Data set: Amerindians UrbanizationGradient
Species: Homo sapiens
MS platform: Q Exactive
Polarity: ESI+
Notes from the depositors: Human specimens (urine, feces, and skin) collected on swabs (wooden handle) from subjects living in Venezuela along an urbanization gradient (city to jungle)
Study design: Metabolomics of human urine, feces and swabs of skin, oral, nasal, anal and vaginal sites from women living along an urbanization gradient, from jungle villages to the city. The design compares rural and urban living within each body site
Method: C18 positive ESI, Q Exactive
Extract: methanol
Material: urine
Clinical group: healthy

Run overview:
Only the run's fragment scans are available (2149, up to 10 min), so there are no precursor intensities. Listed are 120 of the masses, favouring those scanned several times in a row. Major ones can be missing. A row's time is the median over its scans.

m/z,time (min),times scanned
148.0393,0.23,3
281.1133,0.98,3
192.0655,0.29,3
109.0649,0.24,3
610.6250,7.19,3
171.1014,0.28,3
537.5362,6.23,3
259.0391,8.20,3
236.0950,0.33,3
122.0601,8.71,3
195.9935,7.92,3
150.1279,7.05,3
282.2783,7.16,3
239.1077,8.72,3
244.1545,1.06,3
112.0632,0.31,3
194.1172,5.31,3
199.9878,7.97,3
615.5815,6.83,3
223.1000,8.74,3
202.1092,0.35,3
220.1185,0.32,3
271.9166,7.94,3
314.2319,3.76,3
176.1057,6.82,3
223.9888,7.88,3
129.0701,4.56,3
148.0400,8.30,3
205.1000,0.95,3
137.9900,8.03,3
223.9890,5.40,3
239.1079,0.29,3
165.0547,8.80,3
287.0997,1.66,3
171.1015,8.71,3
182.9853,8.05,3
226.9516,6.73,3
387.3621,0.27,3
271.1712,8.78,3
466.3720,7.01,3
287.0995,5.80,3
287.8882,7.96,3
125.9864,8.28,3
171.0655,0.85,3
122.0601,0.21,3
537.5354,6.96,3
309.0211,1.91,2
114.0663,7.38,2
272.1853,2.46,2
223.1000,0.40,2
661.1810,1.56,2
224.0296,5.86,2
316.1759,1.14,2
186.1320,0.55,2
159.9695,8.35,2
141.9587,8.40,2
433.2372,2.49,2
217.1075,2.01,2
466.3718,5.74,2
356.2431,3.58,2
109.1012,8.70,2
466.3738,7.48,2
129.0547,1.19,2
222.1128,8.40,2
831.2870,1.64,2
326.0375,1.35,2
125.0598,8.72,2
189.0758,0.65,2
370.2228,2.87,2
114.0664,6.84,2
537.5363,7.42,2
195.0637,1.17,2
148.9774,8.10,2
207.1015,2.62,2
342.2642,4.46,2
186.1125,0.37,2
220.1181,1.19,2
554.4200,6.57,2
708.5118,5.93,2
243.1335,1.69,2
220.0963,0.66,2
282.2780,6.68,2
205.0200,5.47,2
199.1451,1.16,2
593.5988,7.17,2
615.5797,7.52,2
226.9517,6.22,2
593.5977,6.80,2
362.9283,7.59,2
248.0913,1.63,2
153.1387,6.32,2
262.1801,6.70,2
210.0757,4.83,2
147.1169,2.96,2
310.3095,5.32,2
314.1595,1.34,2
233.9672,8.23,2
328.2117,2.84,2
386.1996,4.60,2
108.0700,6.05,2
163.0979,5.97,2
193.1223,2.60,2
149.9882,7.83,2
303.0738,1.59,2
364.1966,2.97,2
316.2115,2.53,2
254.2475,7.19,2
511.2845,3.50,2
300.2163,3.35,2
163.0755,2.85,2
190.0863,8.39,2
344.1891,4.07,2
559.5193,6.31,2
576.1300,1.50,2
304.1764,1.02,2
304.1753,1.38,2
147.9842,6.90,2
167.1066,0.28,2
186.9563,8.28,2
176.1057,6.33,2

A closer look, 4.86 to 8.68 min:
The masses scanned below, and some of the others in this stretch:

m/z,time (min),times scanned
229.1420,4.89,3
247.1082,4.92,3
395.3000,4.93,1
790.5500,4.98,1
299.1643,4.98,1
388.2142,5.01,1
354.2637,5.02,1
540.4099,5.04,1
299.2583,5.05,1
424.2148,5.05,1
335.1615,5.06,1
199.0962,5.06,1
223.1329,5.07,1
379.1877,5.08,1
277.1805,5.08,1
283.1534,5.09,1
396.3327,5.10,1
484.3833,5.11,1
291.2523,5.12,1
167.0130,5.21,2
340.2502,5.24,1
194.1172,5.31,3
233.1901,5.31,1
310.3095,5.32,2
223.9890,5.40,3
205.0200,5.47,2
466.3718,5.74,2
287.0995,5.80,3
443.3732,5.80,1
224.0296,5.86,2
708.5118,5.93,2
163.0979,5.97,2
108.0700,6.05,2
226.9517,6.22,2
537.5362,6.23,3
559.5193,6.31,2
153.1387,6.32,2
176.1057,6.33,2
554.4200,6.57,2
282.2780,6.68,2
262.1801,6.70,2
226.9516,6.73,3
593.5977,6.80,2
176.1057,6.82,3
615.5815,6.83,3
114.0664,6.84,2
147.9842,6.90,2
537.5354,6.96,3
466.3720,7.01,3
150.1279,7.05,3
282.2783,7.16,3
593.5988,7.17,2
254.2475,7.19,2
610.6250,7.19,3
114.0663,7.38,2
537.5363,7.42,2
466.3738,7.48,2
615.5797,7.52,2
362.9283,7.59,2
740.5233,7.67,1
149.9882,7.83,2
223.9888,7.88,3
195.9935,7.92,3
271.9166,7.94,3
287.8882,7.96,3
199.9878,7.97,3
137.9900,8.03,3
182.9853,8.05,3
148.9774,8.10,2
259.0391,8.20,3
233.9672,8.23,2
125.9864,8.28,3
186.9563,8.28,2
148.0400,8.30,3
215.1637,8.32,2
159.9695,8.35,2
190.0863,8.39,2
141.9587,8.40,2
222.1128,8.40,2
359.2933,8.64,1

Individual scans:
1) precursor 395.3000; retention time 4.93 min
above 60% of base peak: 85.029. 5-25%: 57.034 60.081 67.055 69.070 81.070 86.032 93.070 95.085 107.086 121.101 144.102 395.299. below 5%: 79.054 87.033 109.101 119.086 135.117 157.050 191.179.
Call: Low-mass fragments fit 121.101 C9H13+, 107.086 C8H11+, 95.085 C7H11+, 93.070 C7H9+, 85.029 C4H5O2+, 81.070 C6H9+, 69.070 C5H9+, 67.055 C5H7+, 60.081 C3H10N+, 57.034 C3H5O+. Possible markers: 85.029 (the acylcarnitine marker).

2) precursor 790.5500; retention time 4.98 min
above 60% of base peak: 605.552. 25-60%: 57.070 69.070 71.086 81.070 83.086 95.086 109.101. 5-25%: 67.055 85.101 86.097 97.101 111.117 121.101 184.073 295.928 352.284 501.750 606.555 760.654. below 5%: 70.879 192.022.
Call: Low-mass fragments fit 121.101 C9H13+, 111.117 C8H15+, 109.101 C8H13+, 97.101 C7H13+, 95.086 C7H11+, 86.097 C5H12N+, 85.101 C6H13+, 83.086 C6H11+, 81.070 C6H9+, 71.086 C5H11+, 69.070 C5H9+, 67.055 C5H7+, 57.070 C4H9+.

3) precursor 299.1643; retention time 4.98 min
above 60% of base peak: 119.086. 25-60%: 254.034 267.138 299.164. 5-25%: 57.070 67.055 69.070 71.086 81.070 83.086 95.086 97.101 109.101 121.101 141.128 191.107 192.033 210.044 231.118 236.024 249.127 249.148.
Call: Precursor loses CH4O to 267.138. Low-mass fragments fit 121.101 C9H13+, 119.086 C9H11+, 109.101 C8H13+, 97.101 C7H13+, 95.086 C7H11+, 83.086 C6H11+, 81.070 C6H9+, 71.086 C5H11+, 69.070 C5H9+, 67.055 C5H7+, 57.070 C4H9+.

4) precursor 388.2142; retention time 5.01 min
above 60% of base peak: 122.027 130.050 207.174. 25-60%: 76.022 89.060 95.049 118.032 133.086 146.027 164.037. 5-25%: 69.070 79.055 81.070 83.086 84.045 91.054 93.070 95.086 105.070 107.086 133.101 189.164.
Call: Likely formula C19H33NO5S ([M+H]+, ion C19H34NO5S+). Class: Carboxylic acids and derivatives.
Fragment ions:
- m/z 207.174 C14H23O+
- m/z 189.164 C14H21+
- m/z 164.037 C5H10NO3S+
- m/z 146.027 C5H8NO2S+
- m/z 133.101 C10H13+
- m/z 130.050 C5H8NO3+
- m/z 122.027 C3H8NO2S+
- m/z 118.032 C4H8NOS+
- m/z 107.086 C8H11+
- m/z 105.070 C8H9+
- m/z 95.086 C7H11+
- m/z 95.049 C6H7O+
- m/z 93.070 C7H9+
- m/z 91.054 C7H7+
- m/z 84.045 C4H6NO+
- m/z 83.086 C6H11+
- m/z 81.070 C6H9+
- m/z 79.055 C6H7+
- m/z 76.022 C2H6NS+
- m/z 69.070 C5H9+
Candidates for C19H33NO5S [M+H]+, with the chance of each:
- CCCCCCCCCC=CC(CC(=O)O)SCC(NC(C)=O)C(=O)O (in silico) (9%)
- CCCCCCCCCC1CC(SCC(NC(C)=O)C(=O)O)CC(=O)O1 (in silico) (3%)
- none of these (88%)

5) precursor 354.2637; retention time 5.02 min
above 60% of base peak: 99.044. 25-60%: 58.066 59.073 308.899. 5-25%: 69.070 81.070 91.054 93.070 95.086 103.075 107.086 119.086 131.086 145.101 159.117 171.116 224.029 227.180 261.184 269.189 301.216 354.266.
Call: The ion is C20H36NO4+.
Fragment ions:
- m/z 354.266 precursor
- m/z 301.216 C20H29O2+ loss of 2 H2O + NH3
- m/z 269.189 C19H25O+
- m/z 261.184 C17H25O2+
- m/z 227.180 C17H23+
- m/z 171.116 C13H15+
- m/z 159.117 C12H15+
- m/z 145.101 C11H13+
- m/z 131.086 C10H11+
- m/z 119.086 C9H11+
- m/z 107.086 C8H11+
- m/z 103.075 C5H11O2+
- m/z 99.044 C5H7O2+
- m/z 95.086 C7H11+
- m/z 93.070 C7H9+
- m/z 91.054 C7H7+
- m/z 81.070 C6H9+
- m/z 69.070 C5H9+

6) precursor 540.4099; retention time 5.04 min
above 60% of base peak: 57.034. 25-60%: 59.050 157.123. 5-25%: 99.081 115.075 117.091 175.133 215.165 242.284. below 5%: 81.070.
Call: Likely formula C27H54O9 ([M+NH4]+, ion C27H58NO9+). Class: Organooxygen compounds.
Fragment ions:
- m/z 242.284 C16H36N+
- m/z 215.165 C12H23O3+
- m/z 175.133 C9H19O3+
- m/z 157.123 C9H17O2+
- m/z 117.091 C6H13O2+
- m/z 115.075 C6H11O2+
- m/z 99.081 C6H11O+
- m/z 59.050 C3H7O+
- m/z 57.034 C3H5O+
Candidates for C27H54O9 [M+NH4]+, with the chance of each:
- C=CCOCC(C)OCC(C)OCC(C)OCC(C)OCC(C)OCC(C)OCC(C)OCC(C)O (in silico) (19%)
- C=CCOC(C)COC(C)COC(C)COC(C)COC(C)COC(C)COC(C)COC(C)CO (in silico) (3%)
- none of these (78%)

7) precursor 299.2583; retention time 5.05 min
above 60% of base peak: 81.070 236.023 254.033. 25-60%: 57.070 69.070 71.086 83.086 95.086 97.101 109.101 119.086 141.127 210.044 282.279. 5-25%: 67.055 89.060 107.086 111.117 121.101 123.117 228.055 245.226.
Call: Likely formula C18H34O3 ([M+H]+, ion C18H35O3+).
Fragment ions:
- m/z 245.226 C18H29+ loss of 3 H2O
- m/z 141.127 C9H17O+
- m/z 123.117 C9H15+
- m/z 121.101 C9H13+
- m/z 119.086 C9H11+
- m/z 111.117 C8H15+
- m/z 109.101 C8H13+
- m/z 107.086 C8H11+
- m/z 97.101 C7H13+
- m/z 95.086 C7H11+
- m/z 83.086 C6H11+
- m/z 81.070 C6H9+
- m/z 71.086 C5H11+
- m/z 69.070 C5H9+
- m/z 67.055 C5H7+
- m/z 57.070 C4H9+
Candidates for C18H34O3 [M+H]+, with the chance of each:
- FA 18:1+1O, CCCCCCCCC1OC1CCCCCCCC(=O)O (10%)
- 10-Oxooctadecanoic acid, CCCCCCCCC(=O)CCCCCCCCC(=O)O (4%)
- none of these (86%)

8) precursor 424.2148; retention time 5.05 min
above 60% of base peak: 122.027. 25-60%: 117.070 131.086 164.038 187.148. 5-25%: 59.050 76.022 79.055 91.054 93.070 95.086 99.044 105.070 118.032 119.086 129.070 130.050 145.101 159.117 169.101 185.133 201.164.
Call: Likely formula C22H33NO5S ([M+H]+, ion C22H34NO5S+).
Fragment ions:
- m/z 201.164 C15H21+
- m/z 187.148 C14H19+
- m/z 185.133 C14H17+
- m/z 169.101 C13H13+
- m/z 164.038 C5H10NO3S+
- m/z 159.117 C12H15+
- m/z 145.101 C11H13+
- m/z 131.086 C10H11+
- m/z 130.050 C5H8NO3+
- m/z 129.070 C10H9+
- m/z 122.027 C3H8NO2S+
- m/z 119.086 C9H11+
- m/z 118.032 C4H8NOS+
- m/z 117.070 C9H9+
- m/z 105.070 C8H9+
- m/z 99.044 C5H7O2+
- m/z 95.086 C7H11+
- m/z 93.070 C7H9+
- m/z 91.054 C7H7+
- m/z 79.055 C6H7+
- m/z 76.022 C2H6NS+
- m/z 59.050 C3H7O+

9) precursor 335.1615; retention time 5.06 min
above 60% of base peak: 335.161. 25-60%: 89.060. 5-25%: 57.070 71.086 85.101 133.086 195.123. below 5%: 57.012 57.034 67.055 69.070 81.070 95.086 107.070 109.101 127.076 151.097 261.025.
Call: Best ion formula, uncertain: C17H28KO4+. Another ion of the same compound would help confirm this.
Fragment ions:
- m/z 335.161 precursor
- m/z 151.097 C6H15O4+
- m/z 127.076 C7H11O2+
- m/z 109.101 C8H13+
- m/z 107.070 C4H11O3+
- m/z 95.086 C7H11+
- m/z 85.101 C6H13+
- m/z 81.070 C6H9+
- m/z 71.086 C5H11+
- m/z 69.070 C5H9+
- m/z 67.055 C5H7+
- m/z 57.070 C4H9+
- m/z 57.034 C3H5O+

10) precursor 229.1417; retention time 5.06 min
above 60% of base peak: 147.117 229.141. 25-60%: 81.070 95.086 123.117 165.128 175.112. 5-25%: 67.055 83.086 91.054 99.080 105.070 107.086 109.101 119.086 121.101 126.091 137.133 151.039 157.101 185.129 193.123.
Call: Low-mass fragments fit 137.133 C10H17+, 123.117 C9H15+, 121.101 C9H13+, 109.101 C8H13+, 107.086 C8H11+, 95.086 C7H11+, 83.086 C6H11+, 81.070 C6H9+.

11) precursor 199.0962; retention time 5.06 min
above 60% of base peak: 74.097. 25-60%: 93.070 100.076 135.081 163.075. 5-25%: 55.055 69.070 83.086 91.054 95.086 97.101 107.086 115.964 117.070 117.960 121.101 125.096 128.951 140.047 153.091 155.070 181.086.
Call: Likely formula C10H14O4 ([M+H]+, ion C10H15O4+).
Fragment ions:
- m/z 181.086 C10H13O3+ loss of H2O
- m/z 163.075 C10H11O2+ loss of 2 H2O
- m/z 155.070 C8H11O3+ loss of C2H4O
- m/z 153.091 C9H13O2+ loss of CH2O2
- m/z 140.047 C7H8O3+•
- m/z 135.081 C9H11O+ loss of CH2O2 + H2O
- m/z 125.096 C8H13O+ loss of C2H2O3
- m/z 121.101 C9H13+ loss of CH2O4
- m/z 117.070 C9H9+
- m/z 107.086 C8H11+ loss of C2H4O4
- m/z 97.101 C7H13+
- m/z 95.086 C7H11+
- m/z 93.070 C7H9+
- m/z 91.054 C7H7+
- m/z 83.086 C6H11+
- m/z 69.070 C5H9+
- m/z 55.055 C4H7+

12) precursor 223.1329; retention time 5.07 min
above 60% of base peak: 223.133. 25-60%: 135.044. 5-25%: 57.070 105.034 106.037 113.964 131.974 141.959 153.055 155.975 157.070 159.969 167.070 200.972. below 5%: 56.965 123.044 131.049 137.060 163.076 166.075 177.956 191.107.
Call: Best ion formula, uncertain: C13H19O3+. May be an in-source fragment.
Fragment ions:
- m/z 223.133 precursor
- m/z 191.107 C12H15O2+ loss of CH4O
- m/z 167.070 C9H11O3+ loss of C4H8
- m/z 163.076 C10H11O2+ loss of C3H8O
- m/z 153.055 C8H9O3+ loss of C5H10
- m/z 137.060 C8H9O2+ loss of C5H10O
- m/z 135.044 C8H7O2+ loss of C5H12O
- m/z 123.044 C7H7O2+
- m/z 105.034 C7H5O+
- m/z 57.070 C4H9+

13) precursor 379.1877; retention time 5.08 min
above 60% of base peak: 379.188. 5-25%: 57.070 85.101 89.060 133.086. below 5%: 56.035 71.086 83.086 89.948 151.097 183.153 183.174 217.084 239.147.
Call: Best ion formula, uncertain: C22H28NaO4+.
Fragment ions:
- m/z 379.188 precursor
- m/z 217.084 C11H14NaO3+
- m/z 183.174 C12H23O+
- m/z 151.097 C6H15O4+
- m/z 85.101 C6H13+
- m/z 83.086 C6H11+
- m/z 71.086 C5H11+
- m/z 57.070 C4H9+

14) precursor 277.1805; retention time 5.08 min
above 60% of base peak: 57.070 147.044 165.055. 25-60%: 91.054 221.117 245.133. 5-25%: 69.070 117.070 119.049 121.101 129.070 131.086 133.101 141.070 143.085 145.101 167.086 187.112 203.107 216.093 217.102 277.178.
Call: Likely calcium adduct ion: CaC14H30ONa+.

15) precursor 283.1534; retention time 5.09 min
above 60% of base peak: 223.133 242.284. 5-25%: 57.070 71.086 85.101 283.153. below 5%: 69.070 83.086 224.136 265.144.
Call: Best ion formula, uncertain: C15H23O5+. This spectrum alone may not be enough to confirm it.
Fragment ions:
- m/z 283.153 precursor
- m/z 223.133 C13H19O3+ loss of C2H4O2
- m/z 85.101 C6H13+
- m/z 71.086 C5H11+
- m/z 57.070 C4H9+

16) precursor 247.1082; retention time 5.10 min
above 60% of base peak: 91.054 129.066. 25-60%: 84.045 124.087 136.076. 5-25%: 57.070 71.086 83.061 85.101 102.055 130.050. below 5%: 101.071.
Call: [M+H]+ of C13H14N2O3, probably Antineoplaston A10, O=C1CCC(NC(=O)Cc2ccccc2)C(=O)N1. Class: Carboxylic acids and derivatives.
Fragment ions:
- m/z 136.076 C8H10NO+ (piece *NC(=O)Cc1ccccc1)
- m/z 130.050 C5H8NO3+
- m/z 129.066 C5H9N2O2+ (piece *NC1CCC(=O)NC1=O)
- m/z 102.055 C4H8NO2+
- m/z 91.054 C7H7+ benzyl/tropylium
- m/z 84.045 C4H6NO+
- m/z 83.061 C4H7N2+
- m/z 71.086 C5H11+
- m/z 57.070 C4H9+
Candidates, with the chance of each:
- Antineoplaston A10, O=C1CCC(NC(=O)Cc2ccccc2)C(=O)N1 as [M+H]+ (78%)
- Phenylacetylglutamine, NC(=O)CCC(NC(=O)Cc1ccccc1)C(=O)O as [M+H-H2O]+ (14%)
- none of these (8%)

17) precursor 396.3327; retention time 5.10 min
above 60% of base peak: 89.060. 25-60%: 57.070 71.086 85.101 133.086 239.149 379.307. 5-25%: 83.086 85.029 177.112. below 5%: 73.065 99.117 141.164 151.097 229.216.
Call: Tentatively 2-[2-[2-[2-(2-decoxyethoxy)ethoxy]ethoxy]ethoxy]ethanol, CCCCCCCCCCOCCOCCOCCOCCOCCO or a related isomer (C20H42O6, [M+NH4]+). Class: Organooxygen compounds.
Fragment ions:
- m/z 379.307 C20H43O6+ loss of NH3
- m/z 239.149 C10H23O6+
- m/z 177.112 C8H17O4+
- m/z 133.086 C6H13O3+
- m/z 99.117 C7H15+
- m/z 89.060 C4H9O2+
- m/z 85.101 C6H13+
- m/z 85.029 C4H5O2+
- m/z 83.086 C6H11+
- m/z 71.086 C5H11+
- m/z 57.070 C4H9+

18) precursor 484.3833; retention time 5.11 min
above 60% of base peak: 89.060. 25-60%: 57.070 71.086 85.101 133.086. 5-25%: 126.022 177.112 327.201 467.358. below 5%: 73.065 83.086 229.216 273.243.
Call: Tentatively CCCCCCCCCCOCCOCCOCCOCCOCCOCCOCCO or a related isomer (C24H50O8, [M+NH4]+). Class: Organooxygen compounds.
Fragment ions:
- m/z 467.358 C24H51O8+ loss of NH3
- m/z 327.201 C14H31O8+
- m/z 177.112 C8H17O4+
- m/z 133.086 C6H13O3+
- m/z 89.060 C4H9O2+
- m/z 85.101 C6H13+
- m/z 83.086 C6H11+
- m/z 73.065 C4H9O+
- m/z 71.086 C5H11+
- m/z 57.070 C4H9+

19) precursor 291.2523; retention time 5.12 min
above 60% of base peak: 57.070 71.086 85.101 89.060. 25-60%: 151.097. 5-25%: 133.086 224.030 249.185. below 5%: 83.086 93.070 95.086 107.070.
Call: [M+H]+ of C16H34O4; probably 2-[2-(2-decoxyethoxy)ethoxy]ethanol, CCCCCCCCCCOCCOCCOCCO or a near isomer. Class: Organooxygen compounds.
Fragment ions:
- m/z 151.097 C6H15O4+
- m/z 107.070 C4H11O3+
- m/z 85.101 C6H13+
- m/z 83.086 C6H11+
- m/z 71.086 C5H11+
- m/z 57.070 C4H9+

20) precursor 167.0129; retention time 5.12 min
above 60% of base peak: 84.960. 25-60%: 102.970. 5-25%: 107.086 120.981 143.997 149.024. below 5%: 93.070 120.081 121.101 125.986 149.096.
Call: Reads as inorganic or metal-containing ion.

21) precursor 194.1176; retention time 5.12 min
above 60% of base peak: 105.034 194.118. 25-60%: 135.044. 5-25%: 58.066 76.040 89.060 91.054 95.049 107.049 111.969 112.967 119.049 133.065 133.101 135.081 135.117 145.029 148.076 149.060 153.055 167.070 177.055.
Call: Best ion formula, uncertain: C11H16NO2+.
Fragment ions:
- m/z 194.118 precursor
- m/z 149.060 C9H9O2+ loss of C2H7N
- m/z 148.076 C9H10NO+ loss of C2H6O
- m/z 135.117 C10H15+ loss of CHNO2
- m/z 135.081 C9H11O+ loss of C2H5NO
- m/z 135.044 C8H7O2+ loss of C3H9N
- m/z 133.101 C10H13+ loss of CH3NO2
- m/z 133.065 C9H9O+ loss of C2H7NO
- m/z 119.049 C8H7O+ loss of C3H9NO
- m/z 107.049 C7H7O+ loss of C4H9NO
- m/z 105.034 C7H5O+ loss of C4H11NO
- m/z 95.049 C6H7O+ loss of C5H9NO
- m/z 91.054 C7H7+
- m/z 76.040 C2H6NO2+
- m/z 58.066 C3H8N+

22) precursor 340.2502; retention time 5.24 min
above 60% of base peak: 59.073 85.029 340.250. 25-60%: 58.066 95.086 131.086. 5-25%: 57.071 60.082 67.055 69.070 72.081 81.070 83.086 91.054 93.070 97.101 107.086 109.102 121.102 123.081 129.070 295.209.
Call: The ion is C19H34NO4+. Class: Fatty Acyls.
Fragment ions:
- m/z 340.250 precursor
- m/z 131.086 C10H11+
- m/z 129.070 C10H9+
- m/z 123.081 C8H11O+
- m/z 121.102 C9H13+
- m/z 109.102 C8H13+
- m/z 107.086 C8H11+
- m/z 97.101 C7H13+
- m/z 95.086 C7H11+
- m/z 93.070 C7H9+
- m/z 91.054 C7H7+
- m/z 85.029 C4H5O2+
- m/z 83.086 C6H11+
- m/z 81.070 C6H9+
- m/z 72.081 C4H10N+
- m/z 69.070 C5H9+
- m/z 67.055 C5H7+
- m/z 60.082 C3H10N+
- m/z 58.066 C3H8N+
- m/z 57.071 C4H9+

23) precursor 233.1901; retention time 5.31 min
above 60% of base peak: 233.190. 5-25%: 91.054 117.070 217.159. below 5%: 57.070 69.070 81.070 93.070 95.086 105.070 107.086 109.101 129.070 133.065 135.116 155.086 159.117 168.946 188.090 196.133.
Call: Likely formula C16H24O ([M+H]+, ion C16H25O+).
Fragment ions:
- m/z 233.190 precursor
- m/z 217.159 C15H21O+ loss of CH4
- m/z 159.117 C12H15+ loss of C4H10O
- m/z 133.065 C9H9O+
- m/z 117.070 C9H9+
- m/z 109.101 C8H13+
- m/z 107.086 C8H11+
- m/z 105.070 C8H9+
- m/z 95.086 C7H11+
- m/z 93.070 C7H9+
- m/z 91.054 C7H7+
- m/z 81.070 C6H9+
- m/z 69.070 C5H9+
- m/z 57.070 C4H9+
Candidates for C16H24O [M+H]+, with the chance of each:
- p-Octylacetophenone, CCCCCCCCc1ccc(C(C)=O)cc1 (53%)
- none of these (47%)

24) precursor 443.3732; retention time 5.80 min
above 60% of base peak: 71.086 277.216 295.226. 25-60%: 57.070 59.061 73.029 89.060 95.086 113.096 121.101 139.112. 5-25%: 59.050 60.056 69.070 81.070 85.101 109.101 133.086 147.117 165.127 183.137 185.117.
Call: Low-mass fragments fit 147.117 C11H15+, 121.101 C9H13+, 109.101 C8H13+, 95.086 C7H11+, 89.060 C4H9O2+, 85.101 C6H13+, 81.070 C6H9+, 73.029 C3H5O2+, 71.086 C5H11+, 69.070 C5H9+, 59.061 C2H7N2+, 59.050 C3H7O+, 57.070 C4H9+. Possible markers: 89.060 (polyethylene glycol unit).

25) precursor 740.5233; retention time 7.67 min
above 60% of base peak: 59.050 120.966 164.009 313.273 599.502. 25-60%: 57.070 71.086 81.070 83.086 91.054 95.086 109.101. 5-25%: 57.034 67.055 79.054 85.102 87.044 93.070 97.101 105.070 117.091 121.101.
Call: Fragments are those of a phosphatidylethanolamine. Mass fits PE 36:4, C41H74NO8P, as [M+H]+.
Fragment ions:
- m/z 599.502 C39H67O4+
- m/z 313.273 C19H37O3+
- m/z 121.101 C9H13+
- m/z 117.091 C6H13O2+
- m/z 109.101 C8H13+
- m/z 105.070 C8H9+
- m/z 97.101 C7H13+
- m/z 95.086 C7H11+
- m/z 93.070 C7H9+
- m/z 91.054 C7H7+
- m/z 87.044 C4H7O2+
- m/z 85.102 C6H13+
- m/z 83.086 C6H11+
- m/z 81.070 C6H9+
- m/z 79.054 C6H7+
- m/z 71.086 C5H11+
- m/z 67.055 C5H7+
- m/z 59.050 C3H7O+
- m/z 57.070 C4H9+
- m/z 57.034 C3H5O+

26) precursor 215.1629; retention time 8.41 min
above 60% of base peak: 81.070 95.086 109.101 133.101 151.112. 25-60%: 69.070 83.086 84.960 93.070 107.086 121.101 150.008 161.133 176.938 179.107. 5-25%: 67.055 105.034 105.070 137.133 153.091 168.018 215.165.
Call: Likely formula C12H22O3 ([M+H]+, ion C12H23O3+).
Fragment ions:
- m/z 215.165 precursor
- m/z 161.133 C12H17+ loss of 3 H2O
- m/z 153.091 C9H13O2+
- m/z 151.112 C10H15O+
- m/z 137.133 C10H17+ loss of C2H6O3
- m/z 133.101 C10H13+
- m/z 121.101 C9H13+
- m/z 109.101 C8H13+
- m/z 107.086 C8H11+
- m/z 105.070 C8H9+
- m/z 95.086 C7H11+
- m/z 93.070 C7H9+
- m/z 83.086 C6H11+
- m/z 81.070 C6H9+
- m/z 69.070 C5H9+
- m/z 67.055 C5H7+

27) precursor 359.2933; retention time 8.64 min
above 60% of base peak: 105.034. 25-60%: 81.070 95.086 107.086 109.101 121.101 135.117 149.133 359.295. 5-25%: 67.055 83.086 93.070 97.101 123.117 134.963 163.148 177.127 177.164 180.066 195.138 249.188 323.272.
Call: The ion is C24H39O2+. Class: Steroids and steroid derivatives.
Fragment ions:
- m/z 359.295 precursor
- m/z 323.272 C24H35+ loss of 2 H2O
- m/z 195.138 C12H19O2+
- m/z 177.164 C13H21+
- m/z 177.127 C12H17O+
- m/z 163.148 C12H19+
- m/z 149.133 C11H17+
- m/z 135.117 C10H15+
- m/z 123.117 C9H15+
- m/z 121.101 C9H13+
- m/z 109.101 C8H13+
- m/z 107.086 C8H11+
- m/z 105.034 C7H5O+
- m/z 97.101 C7H13+
- m/z 95.086 C7H11+
- m/z 93.070 C7H9+
- m/z 83.086 C6H11+
- m/z 81.070 C6H9+
- m/z 67.055 C5H7+

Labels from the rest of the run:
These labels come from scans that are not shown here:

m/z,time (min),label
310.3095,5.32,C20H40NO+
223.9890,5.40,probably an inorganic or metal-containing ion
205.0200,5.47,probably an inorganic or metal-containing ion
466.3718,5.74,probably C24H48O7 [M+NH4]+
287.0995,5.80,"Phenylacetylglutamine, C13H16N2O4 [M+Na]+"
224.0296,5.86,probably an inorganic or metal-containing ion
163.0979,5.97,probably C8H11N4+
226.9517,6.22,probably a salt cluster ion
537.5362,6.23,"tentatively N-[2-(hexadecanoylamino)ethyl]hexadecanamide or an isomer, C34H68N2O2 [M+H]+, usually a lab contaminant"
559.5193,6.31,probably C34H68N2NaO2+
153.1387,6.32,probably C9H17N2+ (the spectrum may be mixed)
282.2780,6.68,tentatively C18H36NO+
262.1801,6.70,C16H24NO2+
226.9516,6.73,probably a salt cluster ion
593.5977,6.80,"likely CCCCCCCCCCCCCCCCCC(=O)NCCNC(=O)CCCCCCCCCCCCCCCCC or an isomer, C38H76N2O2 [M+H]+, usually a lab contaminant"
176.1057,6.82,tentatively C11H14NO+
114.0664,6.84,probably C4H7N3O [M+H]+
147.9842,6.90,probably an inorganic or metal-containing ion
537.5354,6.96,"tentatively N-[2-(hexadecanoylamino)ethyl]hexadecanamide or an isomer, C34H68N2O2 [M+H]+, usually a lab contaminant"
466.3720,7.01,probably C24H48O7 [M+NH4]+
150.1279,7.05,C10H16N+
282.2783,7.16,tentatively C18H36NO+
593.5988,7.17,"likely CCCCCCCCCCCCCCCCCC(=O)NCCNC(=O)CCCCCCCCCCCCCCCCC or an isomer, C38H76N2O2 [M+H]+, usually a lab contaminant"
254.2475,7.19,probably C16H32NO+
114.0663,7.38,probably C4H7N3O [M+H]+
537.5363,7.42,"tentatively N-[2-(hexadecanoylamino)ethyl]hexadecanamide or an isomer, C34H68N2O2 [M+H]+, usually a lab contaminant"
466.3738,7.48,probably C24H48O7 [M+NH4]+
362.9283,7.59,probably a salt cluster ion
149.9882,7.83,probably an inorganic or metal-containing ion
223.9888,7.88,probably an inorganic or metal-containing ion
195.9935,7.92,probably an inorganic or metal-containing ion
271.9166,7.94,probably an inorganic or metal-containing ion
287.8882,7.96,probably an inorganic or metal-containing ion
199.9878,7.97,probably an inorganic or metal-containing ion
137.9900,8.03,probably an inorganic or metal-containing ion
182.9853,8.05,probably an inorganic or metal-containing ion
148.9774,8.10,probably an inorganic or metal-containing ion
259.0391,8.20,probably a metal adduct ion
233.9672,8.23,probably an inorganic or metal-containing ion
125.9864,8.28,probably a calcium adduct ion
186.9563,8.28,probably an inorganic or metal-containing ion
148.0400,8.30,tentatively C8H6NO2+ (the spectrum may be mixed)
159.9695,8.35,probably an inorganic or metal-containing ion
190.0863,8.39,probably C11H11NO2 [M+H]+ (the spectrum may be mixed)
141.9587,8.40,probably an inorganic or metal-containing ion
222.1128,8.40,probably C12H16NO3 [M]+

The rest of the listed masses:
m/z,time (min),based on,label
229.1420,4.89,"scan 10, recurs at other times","unknown (perhaps background, or a peak's tail)"
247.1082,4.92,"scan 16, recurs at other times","likely Antineoplaston A10, C13H14N2O3 [M+H]+ (perhaps background, or a peak's tail)"
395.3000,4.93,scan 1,unknown
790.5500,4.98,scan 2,unknown
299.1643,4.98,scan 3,unknown
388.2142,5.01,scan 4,probably C19H33NO5S [M+H]+
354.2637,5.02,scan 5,C20H36NO4+
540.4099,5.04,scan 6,probably C27H54O9 [M+NH4]+
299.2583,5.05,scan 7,probably C18H34O3 [M+H]+
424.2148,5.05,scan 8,probably C22H33NO5S [M+H]+
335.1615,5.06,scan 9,tentatively C17H28KO4+
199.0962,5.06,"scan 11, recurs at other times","probably C10H14O4 [M+H]+ (perhaps background, or a peak's tail)"
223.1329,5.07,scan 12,tentatively C13H19O3+
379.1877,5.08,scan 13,tentatively C22H28NaO4+
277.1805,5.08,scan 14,probably a calcium adduct ion
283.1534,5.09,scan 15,tentatively C15H23O5+
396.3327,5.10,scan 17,"tentatively 2-[2-[2-[2-(2-decoxyethoxy)ethoxy]ethoxy]ethoxy]ethanol or an isomer, C20H42O6 [M+NH4]+, usually a lab contaminant"
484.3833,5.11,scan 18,"tentatively CCCCCCCCCCOCCOCCOCCOCCOCCOCCOCCO or an isomer, C24H50O8 [M+NH4]+, usually a lab contaminant"
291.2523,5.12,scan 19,"likely 2-[2-(2-decoxyethoxy)ethoxy]ethanol or an isomer, C16H34O4 [M+H]+, usually a lab contaminant"
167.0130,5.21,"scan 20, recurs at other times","probably an inorganic or metal-containing ion (perhaps background, or a peak's tail)"
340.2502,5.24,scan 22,C19H34NO4+
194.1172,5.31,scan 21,tentatively C11H16NO2+
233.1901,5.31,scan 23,probably C16H24O [M+H]+
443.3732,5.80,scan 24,unknown
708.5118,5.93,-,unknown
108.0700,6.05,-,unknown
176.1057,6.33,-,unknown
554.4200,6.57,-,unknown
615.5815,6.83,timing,"probably [M+Na]+ of the molecule that gives 593.5977 (C38H76N2O2), usually a lab contaminant"
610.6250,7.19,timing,"probably [M+NH4]+ of the molecule that gives 593.5988 (C38H76N2O2), usually a lab contaminant"
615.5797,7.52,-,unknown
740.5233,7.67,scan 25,"PE 36:4, C41H74NO8P [M+H]+"
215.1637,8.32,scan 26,probably C12H22O3 [M+H]+
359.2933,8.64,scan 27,C24H39O2+

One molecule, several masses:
- At 6.80 min, 2 masses probably come from one molecule, likely CCCCCCCCCCCCCCCCCC(=O)NCCNC(=O)CCCCCCCCCCCCCCCCC or an isomer (C38H76N2O2), usually a lab contaminant: 593.5977 [M+H]+ and 615.5815 [M+Na]+.
- At 7.17 min, 2 masses probably come from one molecule, likely CCCCCCCCCCCCCCCCCC(=O)NCCNC(=O)CCCCCCCCCCCCCCCCC or an isomer (C38H76N2O2), usually a lab contaminant: 593.5988 [M+H]+ and 610.6250 [M+NH4]+.